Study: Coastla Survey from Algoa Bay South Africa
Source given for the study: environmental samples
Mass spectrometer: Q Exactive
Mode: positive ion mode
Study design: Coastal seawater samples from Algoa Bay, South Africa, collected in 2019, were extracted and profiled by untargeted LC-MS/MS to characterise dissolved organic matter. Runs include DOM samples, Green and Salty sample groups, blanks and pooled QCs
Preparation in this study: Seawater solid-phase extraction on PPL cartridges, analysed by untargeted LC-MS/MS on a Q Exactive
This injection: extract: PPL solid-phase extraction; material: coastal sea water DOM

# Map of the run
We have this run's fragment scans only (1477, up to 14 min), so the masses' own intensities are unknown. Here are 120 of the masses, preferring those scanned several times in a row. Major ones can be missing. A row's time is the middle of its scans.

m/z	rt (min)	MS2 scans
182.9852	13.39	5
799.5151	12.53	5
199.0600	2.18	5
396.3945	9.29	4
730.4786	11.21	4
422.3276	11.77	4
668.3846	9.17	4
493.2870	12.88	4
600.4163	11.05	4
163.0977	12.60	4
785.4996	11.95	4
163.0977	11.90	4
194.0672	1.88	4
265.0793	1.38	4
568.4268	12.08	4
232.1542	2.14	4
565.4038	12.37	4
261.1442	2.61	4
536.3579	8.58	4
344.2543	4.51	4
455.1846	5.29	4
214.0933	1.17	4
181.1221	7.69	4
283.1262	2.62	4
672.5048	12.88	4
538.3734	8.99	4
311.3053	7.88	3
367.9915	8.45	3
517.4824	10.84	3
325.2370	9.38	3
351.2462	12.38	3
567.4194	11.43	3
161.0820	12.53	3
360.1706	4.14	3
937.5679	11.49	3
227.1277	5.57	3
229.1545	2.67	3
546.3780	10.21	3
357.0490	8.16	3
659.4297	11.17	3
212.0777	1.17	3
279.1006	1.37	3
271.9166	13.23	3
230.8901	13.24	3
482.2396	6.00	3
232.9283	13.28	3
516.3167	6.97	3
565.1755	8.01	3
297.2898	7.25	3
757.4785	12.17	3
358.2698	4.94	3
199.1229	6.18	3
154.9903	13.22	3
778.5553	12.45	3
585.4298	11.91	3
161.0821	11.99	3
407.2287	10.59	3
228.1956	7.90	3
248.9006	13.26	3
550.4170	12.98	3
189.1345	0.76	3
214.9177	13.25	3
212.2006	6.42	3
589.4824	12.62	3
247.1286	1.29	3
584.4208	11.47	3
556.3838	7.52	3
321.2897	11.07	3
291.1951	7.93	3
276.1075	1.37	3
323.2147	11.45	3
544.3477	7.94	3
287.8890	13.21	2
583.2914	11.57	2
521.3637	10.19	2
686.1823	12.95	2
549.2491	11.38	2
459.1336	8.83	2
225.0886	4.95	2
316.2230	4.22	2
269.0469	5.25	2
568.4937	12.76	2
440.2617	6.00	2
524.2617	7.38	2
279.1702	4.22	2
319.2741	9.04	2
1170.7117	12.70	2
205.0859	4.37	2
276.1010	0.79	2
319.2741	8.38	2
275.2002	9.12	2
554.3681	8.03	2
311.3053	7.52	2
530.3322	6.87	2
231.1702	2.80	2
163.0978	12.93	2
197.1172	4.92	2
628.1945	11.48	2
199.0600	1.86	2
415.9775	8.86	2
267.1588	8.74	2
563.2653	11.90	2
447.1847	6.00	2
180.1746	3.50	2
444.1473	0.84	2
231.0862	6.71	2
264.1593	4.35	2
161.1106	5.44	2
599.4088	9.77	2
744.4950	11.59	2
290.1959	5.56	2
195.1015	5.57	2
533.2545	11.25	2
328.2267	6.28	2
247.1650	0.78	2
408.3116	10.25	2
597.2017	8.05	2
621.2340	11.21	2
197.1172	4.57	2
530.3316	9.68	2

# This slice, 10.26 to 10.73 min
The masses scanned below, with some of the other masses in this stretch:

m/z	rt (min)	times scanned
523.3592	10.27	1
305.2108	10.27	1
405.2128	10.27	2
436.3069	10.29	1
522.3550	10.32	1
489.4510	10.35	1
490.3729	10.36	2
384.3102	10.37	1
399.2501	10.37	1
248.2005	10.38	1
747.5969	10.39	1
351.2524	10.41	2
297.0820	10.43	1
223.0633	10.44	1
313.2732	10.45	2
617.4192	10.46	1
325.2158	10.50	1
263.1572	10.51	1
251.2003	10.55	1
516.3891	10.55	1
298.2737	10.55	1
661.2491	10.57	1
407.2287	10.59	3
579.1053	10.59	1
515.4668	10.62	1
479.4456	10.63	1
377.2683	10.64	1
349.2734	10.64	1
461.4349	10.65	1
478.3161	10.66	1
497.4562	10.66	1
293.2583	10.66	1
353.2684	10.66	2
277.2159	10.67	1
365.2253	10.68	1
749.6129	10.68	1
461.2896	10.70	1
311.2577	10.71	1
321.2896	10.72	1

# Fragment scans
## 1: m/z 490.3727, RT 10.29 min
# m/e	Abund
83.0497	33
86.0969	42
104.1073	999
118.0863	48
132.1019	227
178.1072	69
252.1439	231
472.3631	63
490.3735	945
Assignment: Likely LDGCC 16:0, CCCCCCCCCCCCCCCC(=O)OCC(O)COC(OCC[N+](C)(C)C)C(=O)[O-] or a close isomer (C26H51NO7, [M+H]+).
Chance of each structure for C26H51NO7 [M+H]+: LDGCC 16:0, CCCCCCCCCCCCCCCC(=O)OCC(O)COC(OCC[N+](C)(C)C)C(=O)[O-] (0.36); something else (0.64)
Peak formulas, by exact mass: 490.3735 C26H52NO7+ (precursor); 472.3631 C26H50NO6+; 252.1439 C10H22NO6+; 178.1072 C7H16NO4+; 132.1019 C6H14NO2+; 118.0863 C5H12NO2+; 104.1073 C5H14NO+; 86.0969 C5H12N+

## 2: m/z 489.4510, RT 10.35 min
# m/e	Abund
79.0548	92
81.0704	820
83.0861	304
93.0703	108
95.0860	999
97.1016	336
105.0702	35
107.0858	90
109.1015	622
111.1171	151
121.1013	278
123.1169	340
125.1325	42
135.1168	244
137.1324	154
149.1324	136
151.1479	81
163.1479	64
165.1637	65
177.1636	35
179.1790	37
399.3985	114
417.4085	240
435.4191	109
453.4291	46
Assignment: C29H61O5+; most likely C29H60O5 as [M+H]+. No structure assigned. Class: Fatty Acyls.
Peak formulas, by exact mass: 435.4191 C29H55O2+; 417.4085 C29H53O+; 399.3985 C29H51+; 165.1637 C12H21+; 163.1479 C12H19+; 151.1479 C11H19+; 149.1324 C11H17+; 137.1324 C10H17+; 135.1168 C10H15+; 125.1325 C9H17+; 123.1169 C9H15+; 121.1013 C9H13+; 111.1171 C8H15+; 109.1015 C8H13+; 107.0858 C8H11+; 97.1016 C7H13+; 95.0860 C7H11+; 93.0703 C7H9+; 83.0861 C6H11+; 81.0704 C6H9+; 79.0548 C6H7+

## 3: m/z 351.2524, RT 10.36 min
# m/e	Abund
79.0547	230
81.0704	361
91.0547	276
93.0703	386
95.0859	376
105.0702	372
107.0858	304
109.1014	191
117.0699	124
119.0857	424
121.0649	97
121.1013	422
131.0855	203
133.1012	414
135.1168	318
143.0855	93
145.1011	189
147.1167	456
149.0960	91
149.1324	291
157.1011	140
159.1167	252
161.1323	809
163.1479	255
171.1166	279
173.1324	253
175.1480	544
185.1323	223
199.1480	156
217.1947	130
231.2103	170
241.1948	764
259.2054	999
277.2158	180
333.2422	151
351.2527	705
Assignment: Likely the lipid MG 18:4 (C21H34O4, [M+H]+).
Peak formulas, by exact mass: 351.2527 C21H35O4+ (precursor); 333.2422 C21H33O3+; 277.2158 C18H29O2+; 259.2054 C18H27O+; 241.1948 C18H25+; 231.2103 C17H27+; 217.1947 C16H25+; 185.1323 C14H17+; 175.1480 C13H19+; 173.1324 C13H17+; 171.1166 C13H15+; 163.1479 C12H19+; 161.1323 C12H17+; 159.1167 C12H15+; 157.1011 C12H13+; 149.1324 C11H17+; 149.0960 C10H13O+; 147.1167 C11H15+; 145.1011 C11H13+; 143.0855 C11H11+; 135.1168 C10H15+; 133.1012 C10H13+; 131.0855 C10H11+; 121.1013 C9H13+; 121.0649 C8H9O+; 119.0857 C9H11+; 117.0699 C9H9+; 109.1014 C8H13+; 107.0858 C8H11+; 105.0702 C8H9+; 95.0859 C7H11+; 93.0703 C7H9+; 91.0547 C7H7+; 81.0704 C6H9+; 79.0547 C6H7+

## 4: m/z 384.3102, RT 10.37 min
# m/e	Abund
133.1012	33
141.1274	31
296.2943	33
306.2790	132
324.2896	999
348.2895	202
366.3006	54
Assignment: The ion is C22H42NO4+.
Peak formulas, by exact mass: 366.3006 C22H40NO3+; 348.2895 C22H38NO2+; 324.2896 C20H38NO2+; 306.2790 C20H36NO+

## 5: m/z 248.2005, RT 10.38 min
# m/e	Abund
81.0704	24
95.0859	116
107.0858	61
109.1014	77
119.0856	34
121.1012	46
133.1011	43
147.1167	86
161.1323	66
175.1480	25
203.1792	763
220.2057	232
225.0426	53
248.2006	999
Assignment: C16H26NO+; most likely C16H25NO as [M+H]+. No structure assigned.
Chance of each structure for C16H25NO [M+H]+: CC12CCCC3(C1)C(NC=O)=CC(C)(C)C3CC2 (0.28); C=C(C)C1CCC2(C)CCCC(=C)C2C1NC=O (in silico) (0.04); something else (0.68)
Peak formulas, by exact mass: 248.2006 C16H26NO+ (precursor); 220.2057 C15H26N+; 203.1792 C15H23+; 161.1323 C12H17+; 147.1167 C11H15+; 133.1011 C10H13+; 121.1012 C9H13+; 119.0856 C9H11+; 109.1014 C8H13+; 107.0858 C8H11+; 95.0859 C7H11+

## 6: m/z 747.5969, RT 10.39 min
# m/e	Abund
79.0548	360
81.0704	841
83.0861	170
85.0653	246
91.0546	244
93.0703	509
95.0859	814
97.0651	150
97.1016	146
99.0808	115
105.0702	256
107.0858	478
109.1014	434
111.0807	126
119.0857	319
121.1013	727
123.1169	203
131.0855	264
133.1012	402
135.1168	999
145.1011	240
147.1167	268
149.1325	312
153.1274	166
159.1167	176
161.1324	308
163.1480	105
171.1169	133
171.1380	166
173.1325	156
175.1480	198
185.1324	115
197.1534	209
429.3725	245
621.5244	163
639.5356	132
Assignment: Ranked ion formulas (unconfirmed): C42H83O10+ 0.87. Top candidate: [M+H]+ of C42H82O10. If C42H83O10+: peaks explained: 197.1534 C12H21O2+, 185.1324 C14H17+, 175.1480 C13H19+, 173.1325 C13H17+, 171.1380 C10H19O2+, 171.1169 C13H15+, 163.1480 C12H19+, 161.1324 C12H17+, 159.1167 C12H15+, 153.1274 C10H17O+, 149.1325 C11H17+, 147.1167 C11H15+, 145.1011 C11H13+, 135.1168 C10H15+, 133.1012 C10H13+, 131.0855 C10H11+, 123.1169 C9H15+, 121.1013 C9H13+, 119.0857 C9H11+, 111.0807 C7H11O+, 109.1014 C8H13+, 107.0858 C8H11+, 105.0702 C8H9+, 99.0808 C6H11O+, 97.1016 C7H13+, 97.0651 C6H9O+, 95.0859 C7H11+, 93.0703 C7H9+, 91.0546 C7H7+, 85.0653 C5H9O+, 83.0861 C6H11+, 81.0704 C6H9+, 79.0548 C6H7+. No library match.

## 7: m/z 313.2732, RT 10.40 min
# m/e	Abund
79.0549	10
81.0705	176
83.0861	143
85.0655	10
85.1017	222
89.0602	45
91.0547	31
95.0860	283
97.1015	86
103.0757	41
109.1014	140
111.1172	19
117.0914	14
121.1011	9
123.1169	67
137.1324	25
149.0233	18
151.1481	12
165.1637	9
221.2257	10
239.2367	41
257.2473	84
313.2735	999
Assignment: The ion is C19H37O3+.
Peak formulas, by exact mass: 313.2735 C19H37O3+ (precursor); 257.2473 C16H33O2+; 239.2367 C16H31O+; 151.1481 C11H19+; 137.1324 C10H17+; 123.1169 C9H15+; 117.0914 C6H13O2+; 111.1172 C8H15+; 109.1014 C8H13+; 103.0757 C5H11O2+; 97.1015 C7H13+; 95.0860 C7H11+; 91.0547 C7H7+; 85.1017 C6H13+; 83.0861 C6H11+; 81.0705 C6H9+

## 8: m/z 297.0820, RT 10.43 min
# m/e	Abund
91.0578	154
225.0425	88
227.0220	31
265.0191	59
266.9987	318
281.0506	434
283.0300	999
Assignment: Probably not a sample metabolite as such: iron adduct ion, FeC10H25O4S+.

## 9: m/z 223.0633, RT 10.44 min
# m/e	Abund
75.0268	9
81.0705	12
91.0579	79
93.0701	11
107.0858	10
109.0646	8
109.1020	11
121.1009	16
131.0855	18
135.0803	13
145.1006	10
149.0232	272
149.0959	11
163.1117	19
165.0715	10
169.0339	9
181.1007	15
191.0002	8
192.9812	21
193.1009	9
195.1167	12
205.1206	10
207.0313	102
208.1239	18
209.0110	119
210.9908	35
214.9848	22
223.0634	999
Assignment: Fragments with one fitting formula: 131.0855 C10H11+. No formula scored well. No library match.

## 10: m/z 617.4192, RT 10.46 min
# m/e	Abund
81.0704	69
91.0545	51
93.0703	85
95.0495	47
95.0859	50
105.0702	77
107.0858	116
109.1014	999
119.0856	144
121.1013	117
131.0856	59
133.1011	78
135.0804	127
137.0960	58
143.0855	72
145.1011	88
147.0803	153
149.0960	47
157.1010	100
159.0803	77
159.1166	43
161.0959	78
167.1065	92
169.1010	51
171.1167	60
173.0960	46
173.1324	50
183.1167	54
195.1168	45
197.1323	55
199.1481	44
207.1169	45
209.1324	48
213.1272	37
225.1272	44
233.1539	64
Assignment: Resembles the [M+H]+ spectrum of Fucoxanthin (CC(=O)OC1CC(C)(C)C(=C=CC(C)=CC=CC(C)=CC=CC=C(C)C=CC=C(C)C(=O)CC23OC2(C)CC(O)CC3(C)C)C(C)(O)C1, m/z 659.4306); the precursor differs by -C2H2O. Formula C40H56O5, [M+H]+. Most simply an acetyl group removed, position undetermined. The link is tentative.
Peak formulas, by exact mass: 209.1324 C16H17+; 207.1169 C16H15+; 197.1323 C15H17+; 195.1168 C15H15+; 183.1167 C14H15+; 173.1324 C13H17+; 173.0960 C12H13O+; 171.1167 C13H15+; 169.1010 C13H13+; 161.0959 C11H13O+; 159.1166 C12H15+; 159.0803 C11H11O+; 157.1010 C12H13+; 149.0960 C10H13O+; 147.0803 C10H11O+; 145.1011 C11H13+; 143.0855 C11H11+; 137.0960 C9H13O+; 135.0804 C9H11O+; 133.1011 C10H13+; 131.0856 C10H11+; 121.1013 C9H13+; 119.0856 C9H11+; 109.1014 C8H13+; 107.0858 C8H11+; 105.0702 C8H9+; 95.0859 C7H11+; 95.0495 C6H7O+; 93.0703 C7H9+; 91.0545 C7H7+; 81.0704 C6H9+

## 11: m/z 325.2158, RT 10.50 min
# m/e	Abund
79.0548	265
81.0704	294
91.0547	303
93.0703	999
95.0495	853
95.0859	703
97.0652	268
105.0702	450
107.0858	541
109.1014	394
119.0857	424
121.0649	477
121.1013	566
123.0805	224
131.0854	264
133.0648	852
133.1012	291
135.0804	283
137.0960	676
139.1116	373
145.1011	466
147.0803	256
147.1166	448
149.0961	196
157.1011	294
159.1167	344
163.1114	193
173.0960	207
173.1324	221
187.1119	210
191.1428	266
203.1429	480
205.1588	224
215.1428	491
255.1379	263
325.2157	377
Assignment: The ion is C22H29O2+.
Peak formulas, by exact mass: 325.2157 C22H29O2+ (precursor); 255.1379 C17H19O2+; 215.1428 C15H19O+; 205.1588 C14H21O+; 203.1429 C14H19O+; 191.1428 C13H19O+; 187.1119 C13H15O+; 173.1324 C13H17+; 173.0960 C12H13O+; 163.1114 C11H15O+; 159.1167 C12H15+; 157.1011 C12H13+; 149.0961 C10H13O+; 147.1166 C11H15+; 147.0803 C10H11O+; 145.1011 C11H13+; 139.1116 C9H15O+; 137.0960 C9H13O+; 135.0804 C9H11O+; 133.1012 C10H13+; 133.0648 C9H9O+; 131.0854 C10H11+; 123.0805 C8H11O+; 121.1013 C9H13+; 121.0649 C8H9O+; 119.0857 C9H11+; 109.1014 C8H13+; 107.0858 C8H11+; 105.0702 C8H9+; 97.0652 C6H9O+; 95.0859 C7H11+; 95.0495 C6H7O+; 93.0703 C7H9+; 91.0547 C7H7+; 81.0704 C6H9+; 79.0548 C6H7+

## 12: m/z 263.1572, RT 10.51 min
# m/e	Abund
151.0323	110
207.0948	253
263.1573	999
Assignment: [M+H]+ of C15H22N2S; best candidate, uncertain: N,N-dibutyl-1,3-benzothiazol-2-amine, CCCCN(CCCC)c1nc2ccccc2s1.
Chance of each structure for C15H22N2S [M+H]+: N,N-dibutyl-1,3-benzothiazol-2-amine, CCCCN(CCCC)c1nc2ccccc2s1 (0.51); N,N-bis(2-methylpropyl)-1,3-benzothiazol-2-amine, CC(C)CN(CC(C)C)c1nc2ccccc2s1 (0.04); something else (0.45)
Peak formulas, by exact mass: 263.1573 C15H23N2S+ (precursor); 207.0948 C11H15N2S+; 151.0323 C7H7N2S+

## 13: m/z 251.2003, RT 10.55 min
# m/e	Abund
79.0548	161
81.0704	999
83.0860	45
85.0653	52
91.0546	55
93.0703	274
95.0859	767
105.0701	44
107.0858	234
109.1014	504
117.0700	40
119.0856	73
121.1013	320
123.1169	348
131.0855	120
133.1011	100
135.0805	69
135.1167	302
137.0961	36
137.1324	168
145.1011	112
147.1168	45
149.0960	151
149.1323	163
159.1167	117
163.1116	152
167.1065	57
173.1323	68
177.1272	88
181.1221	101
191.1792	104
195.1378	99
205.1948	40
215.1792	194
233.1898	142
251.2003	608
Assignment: The ion is C16H27O2+.
Peak formulas, by exact mass: 251.2003 C16H27O2+ (precursor); 233.1898 C16H25O+; 215.1792 C16H23+; 195.1378 C12H19O2+; 191.1792 C14H23+; 181.1221 C11H17O2+; 177.1272 C12H17O+; 173.1323 C13H17+; 167.1065 C10H15O2+; 163.1116 C11H15O+; 149.1323 C11H17+; 149.0960 C10H13O+; 147.1168 C11H15+; 137.1324 C10H17+; 135.1167 C10H15+; 135.0805 C9H11O+; 133.1011 C10H13+; 131.0855 C10H11+; 123.1169 C9H15+; 121.1013 C9H13+; 119.0856 C9H11+; 117.0700 C9H9+; 109.1014 C8H13+; 107.0858 C8H11+; 105.0701 C8H9+; 95.0859 C7H11+; 93.0703 C7H9+; 91.0546 C7H7+; 85.0653 C5H9O+; 83.0860 C6H11+; 81.0704 C6H9+; 79.0548 C6H7+

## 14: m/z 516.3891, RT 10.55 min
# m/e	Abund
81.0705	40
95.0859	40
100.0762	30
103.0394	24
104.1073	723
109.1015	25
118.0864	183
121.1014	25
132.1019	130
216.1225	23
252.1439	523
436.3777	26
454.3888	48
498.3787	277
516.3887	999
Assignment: Likely LDGCC 18:1, CCCCCCCCC=CCCCCCCCC(=O)OCC(O)COC(OCC[N+](C)(C)C)C(=O)[O-] or a close isomer (C28H53NO7, [M+H]+).
Chance of each structure for C28H53NO7 [M+H]+: LDGCC 18:1, CCCCCCCCC=CCCCCCCCC(=O)OCC(O)COC(OCC[N+](C)(C)C)C(=O)[O-] (0.40); something else (0.60)
Peak formulas, by exact mass: 516.3887 C28H54NO7+ (precursor); 498.3787 C28H52NO6+; 454.3888 C27H52NO4+; 252.1439 C10H22NO6+; 132.1019 C6H14NO2+; 118.0864 C5H12NO2+; 104.1073 C5H14NO+; 100.0762 C5H10NO+; 95.0859 C7H11+; 81.0705 C6H9+

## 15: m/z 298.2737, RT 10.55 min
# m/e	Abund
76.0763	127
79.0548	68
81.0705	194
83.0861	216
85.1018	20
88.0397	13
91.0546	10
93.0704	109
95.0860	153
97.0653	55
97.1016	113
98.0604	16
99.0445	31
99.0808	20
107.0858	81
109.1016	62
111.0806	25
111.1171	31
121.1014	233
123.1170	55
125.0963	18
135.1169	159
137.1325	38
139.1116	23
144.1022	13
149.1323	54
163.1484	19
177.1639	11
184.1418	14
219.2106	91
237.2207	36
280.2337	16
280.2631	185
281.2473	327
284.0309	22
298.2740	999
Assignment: Tentatively the lipid NAE 16:1 (C18H35NO2, [M+H]+).
Peak formulas, by exact mass: 298.2740 C18H36NO2+ (precursor); 281.2473 C18H33O2+; 280.2631 C18H34NO+; 237.2207 C16H29O+; 219.2106 C16H27+; 163.1484 C12H19+; 149.1323 C11H17+; 144.1022 C7H14NO2+; 139.1116 C9H15O+; 137.1325 C10H17+; 135.1169 C10H15+; 125.0963 C8H13O+; 123.1170 C9H15+; 121.1014 C9H13+; 111.1171 C8H15+; 111.0806 C7H11O+; 109.1016 C8H13+; 107.0858 C8H11+; 99.0808 C6H11O+; 99.0445 C5H7O2+; 98.0604 C5H8NO+; 97.1016 C7H13+; 97.0653 C6H9O+; 95.0860 C7H11+; 93.0704 C7H9+; 85.1018 C6H13+; 83.0861 C6H11+; 81.0705 C6H9+; 79.0548 C6H7+; 76.0763 C3H10NO+

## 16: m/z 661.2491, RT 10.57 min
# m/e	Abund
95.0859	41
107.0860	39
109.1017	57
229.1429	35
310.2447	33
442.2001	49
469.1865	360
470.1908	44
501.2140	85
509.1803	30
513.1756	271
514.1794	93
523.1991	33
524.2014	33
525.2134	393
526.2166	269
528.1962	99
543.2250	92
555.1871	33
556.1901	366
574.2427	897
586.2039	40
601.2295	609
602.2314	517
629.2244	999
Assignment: Ion formula probably C34H37N4O10+.
Peak formulas, by exact mass: 629.2244 C33H33N4O9+; 601.2295 C32H33N4O8+; 543.2250 C30H31N4O6+; 513.1756 C27H29O10+; 109.1017 C8H13+; 95.0859 C7H11+

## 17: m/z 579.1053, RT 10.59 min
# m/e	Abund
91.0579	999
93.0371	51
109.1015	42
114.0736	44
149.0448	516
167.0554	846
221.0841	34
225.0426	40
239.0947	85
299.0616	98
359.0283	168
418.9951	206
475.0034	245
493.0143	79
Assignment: Reads as siloxane background ion.

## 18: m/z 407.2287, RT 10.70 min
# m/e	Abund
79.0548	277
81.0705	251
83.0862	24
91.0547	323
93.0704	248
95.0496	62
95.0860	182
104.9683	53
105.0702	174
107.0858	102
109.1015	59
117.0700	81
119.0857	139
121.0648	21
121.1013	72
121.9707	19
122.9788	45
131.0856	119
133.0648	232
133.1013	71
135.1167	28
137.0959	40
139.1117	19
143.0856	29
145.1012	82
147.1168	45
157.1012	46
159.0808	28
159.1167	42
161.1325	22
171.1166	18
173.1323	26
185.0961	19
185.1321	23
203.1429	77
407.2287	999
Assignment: Fragments with one fitting formula: 173.1323 C13H17+, 171.1166 C13H15+, 161.1325 C12H17+, 159.1167 C12H15+, 157.1012 C12H13+, 147.1168 C11H15+, 145.1012 C11H13+, 143.0856 C11H11+, 139.1117 C9H15O+, 137.0959 C9H13O+, 135.1167 C10H15+, 133.1013 C10H13+, 131.0856 C10H11+, 121.1013 C9H13+, 121.0648 C8H9O+, 119.0857 C9H11+, 117.0700 C9H9+, 109.1015 C8H13+, 107.0858 C8H11+, 105.0702 C8H9+, 95.0860 C7H11+, 95.0496 C6H7O+, 93.0704 C7H9+, 91.0547 C7H7+, 81.0705 C6H9+, 79.0548 C6H7+. Possible markers: 91.0547 (benzyl or tropylium). Ranked ion formulas (unconfirmed): C20H31N4O5+ 0.44. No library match.

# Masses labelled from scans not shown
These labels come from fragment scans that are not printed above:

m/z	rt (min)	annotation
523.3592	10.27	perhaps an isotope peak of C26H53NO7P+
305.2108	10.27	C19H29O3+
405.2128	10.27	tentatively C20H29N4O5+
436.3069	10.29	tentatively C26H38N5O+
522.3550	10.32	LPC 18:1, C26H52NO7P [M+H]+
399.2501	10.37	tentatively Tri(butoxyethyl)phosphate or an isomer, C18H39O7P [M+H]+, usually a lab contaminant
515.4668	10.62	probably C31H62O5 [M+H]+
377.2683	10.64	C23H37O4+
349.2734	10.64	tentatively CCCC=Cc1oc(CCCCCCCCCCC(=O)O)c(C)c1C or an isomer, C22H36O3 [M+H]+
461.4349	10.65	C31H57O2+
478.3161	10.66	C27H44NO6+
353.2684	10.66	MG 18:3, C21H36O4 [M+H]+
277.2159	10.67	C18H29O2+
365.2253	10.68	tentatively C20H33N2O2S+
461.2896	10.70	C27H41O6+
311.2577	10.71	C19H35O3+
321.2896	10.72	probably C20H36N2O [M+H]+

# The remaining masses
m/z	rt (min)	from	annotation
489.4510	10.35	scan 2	probably C29H60O5 [M+H]+
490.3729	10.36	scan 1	likely LDGCC 16:0 or an isomer, C26H51NO7 [M+H]+
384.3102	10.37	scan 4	C22H42NO4+
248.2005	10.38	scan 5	probably C16H25NO [M+H]+
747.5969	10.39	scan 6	unknown
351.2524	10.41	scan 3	likely MG 18:4, C21H34O4 [M+H]+
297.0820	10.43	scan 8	probably an iron adduct ion
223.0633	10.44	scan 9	unknown
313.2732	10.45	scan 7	C19H37O3+
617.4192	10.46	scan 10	probably C40H56O5 [M+H]+
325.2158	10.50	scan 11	C22H29O2+
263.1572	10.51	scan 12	tentatively N,N-dibutyl-1,3-benzothiazol-2-amine, C15H22N2S [M+H]+, usually a lab contaminant
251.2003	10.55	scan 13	C16H27O2+
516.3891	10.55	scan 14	likely LDGCC 18:1 or an isomer, C28H53NO7 [M+H]+
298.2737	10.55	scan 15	tentatively NAE 16:1, C18H35NO2 [M+H]+
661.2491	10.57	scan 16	tentatively C34H37N4O10+
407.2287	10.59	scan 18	unknown
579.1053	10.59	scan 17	probably a siloxane background ion
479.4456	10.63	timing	probably [M+H-2H2O]+ of the molecule that gives 515.4668 (C31H62O5)
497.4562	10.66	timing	probably [M+H-H2O]+ of the molecule that gives 515.4668 (C31H62O5)
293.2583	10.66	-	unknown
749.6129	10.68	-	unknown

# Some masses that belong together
- At 10.62 min, 3 masses probably come from one molecule, C31H62O5: 515.4668 [M+H]+, 497.4562 [M+H-H2O]+ and 479.4456 [M+H-2H2O]+.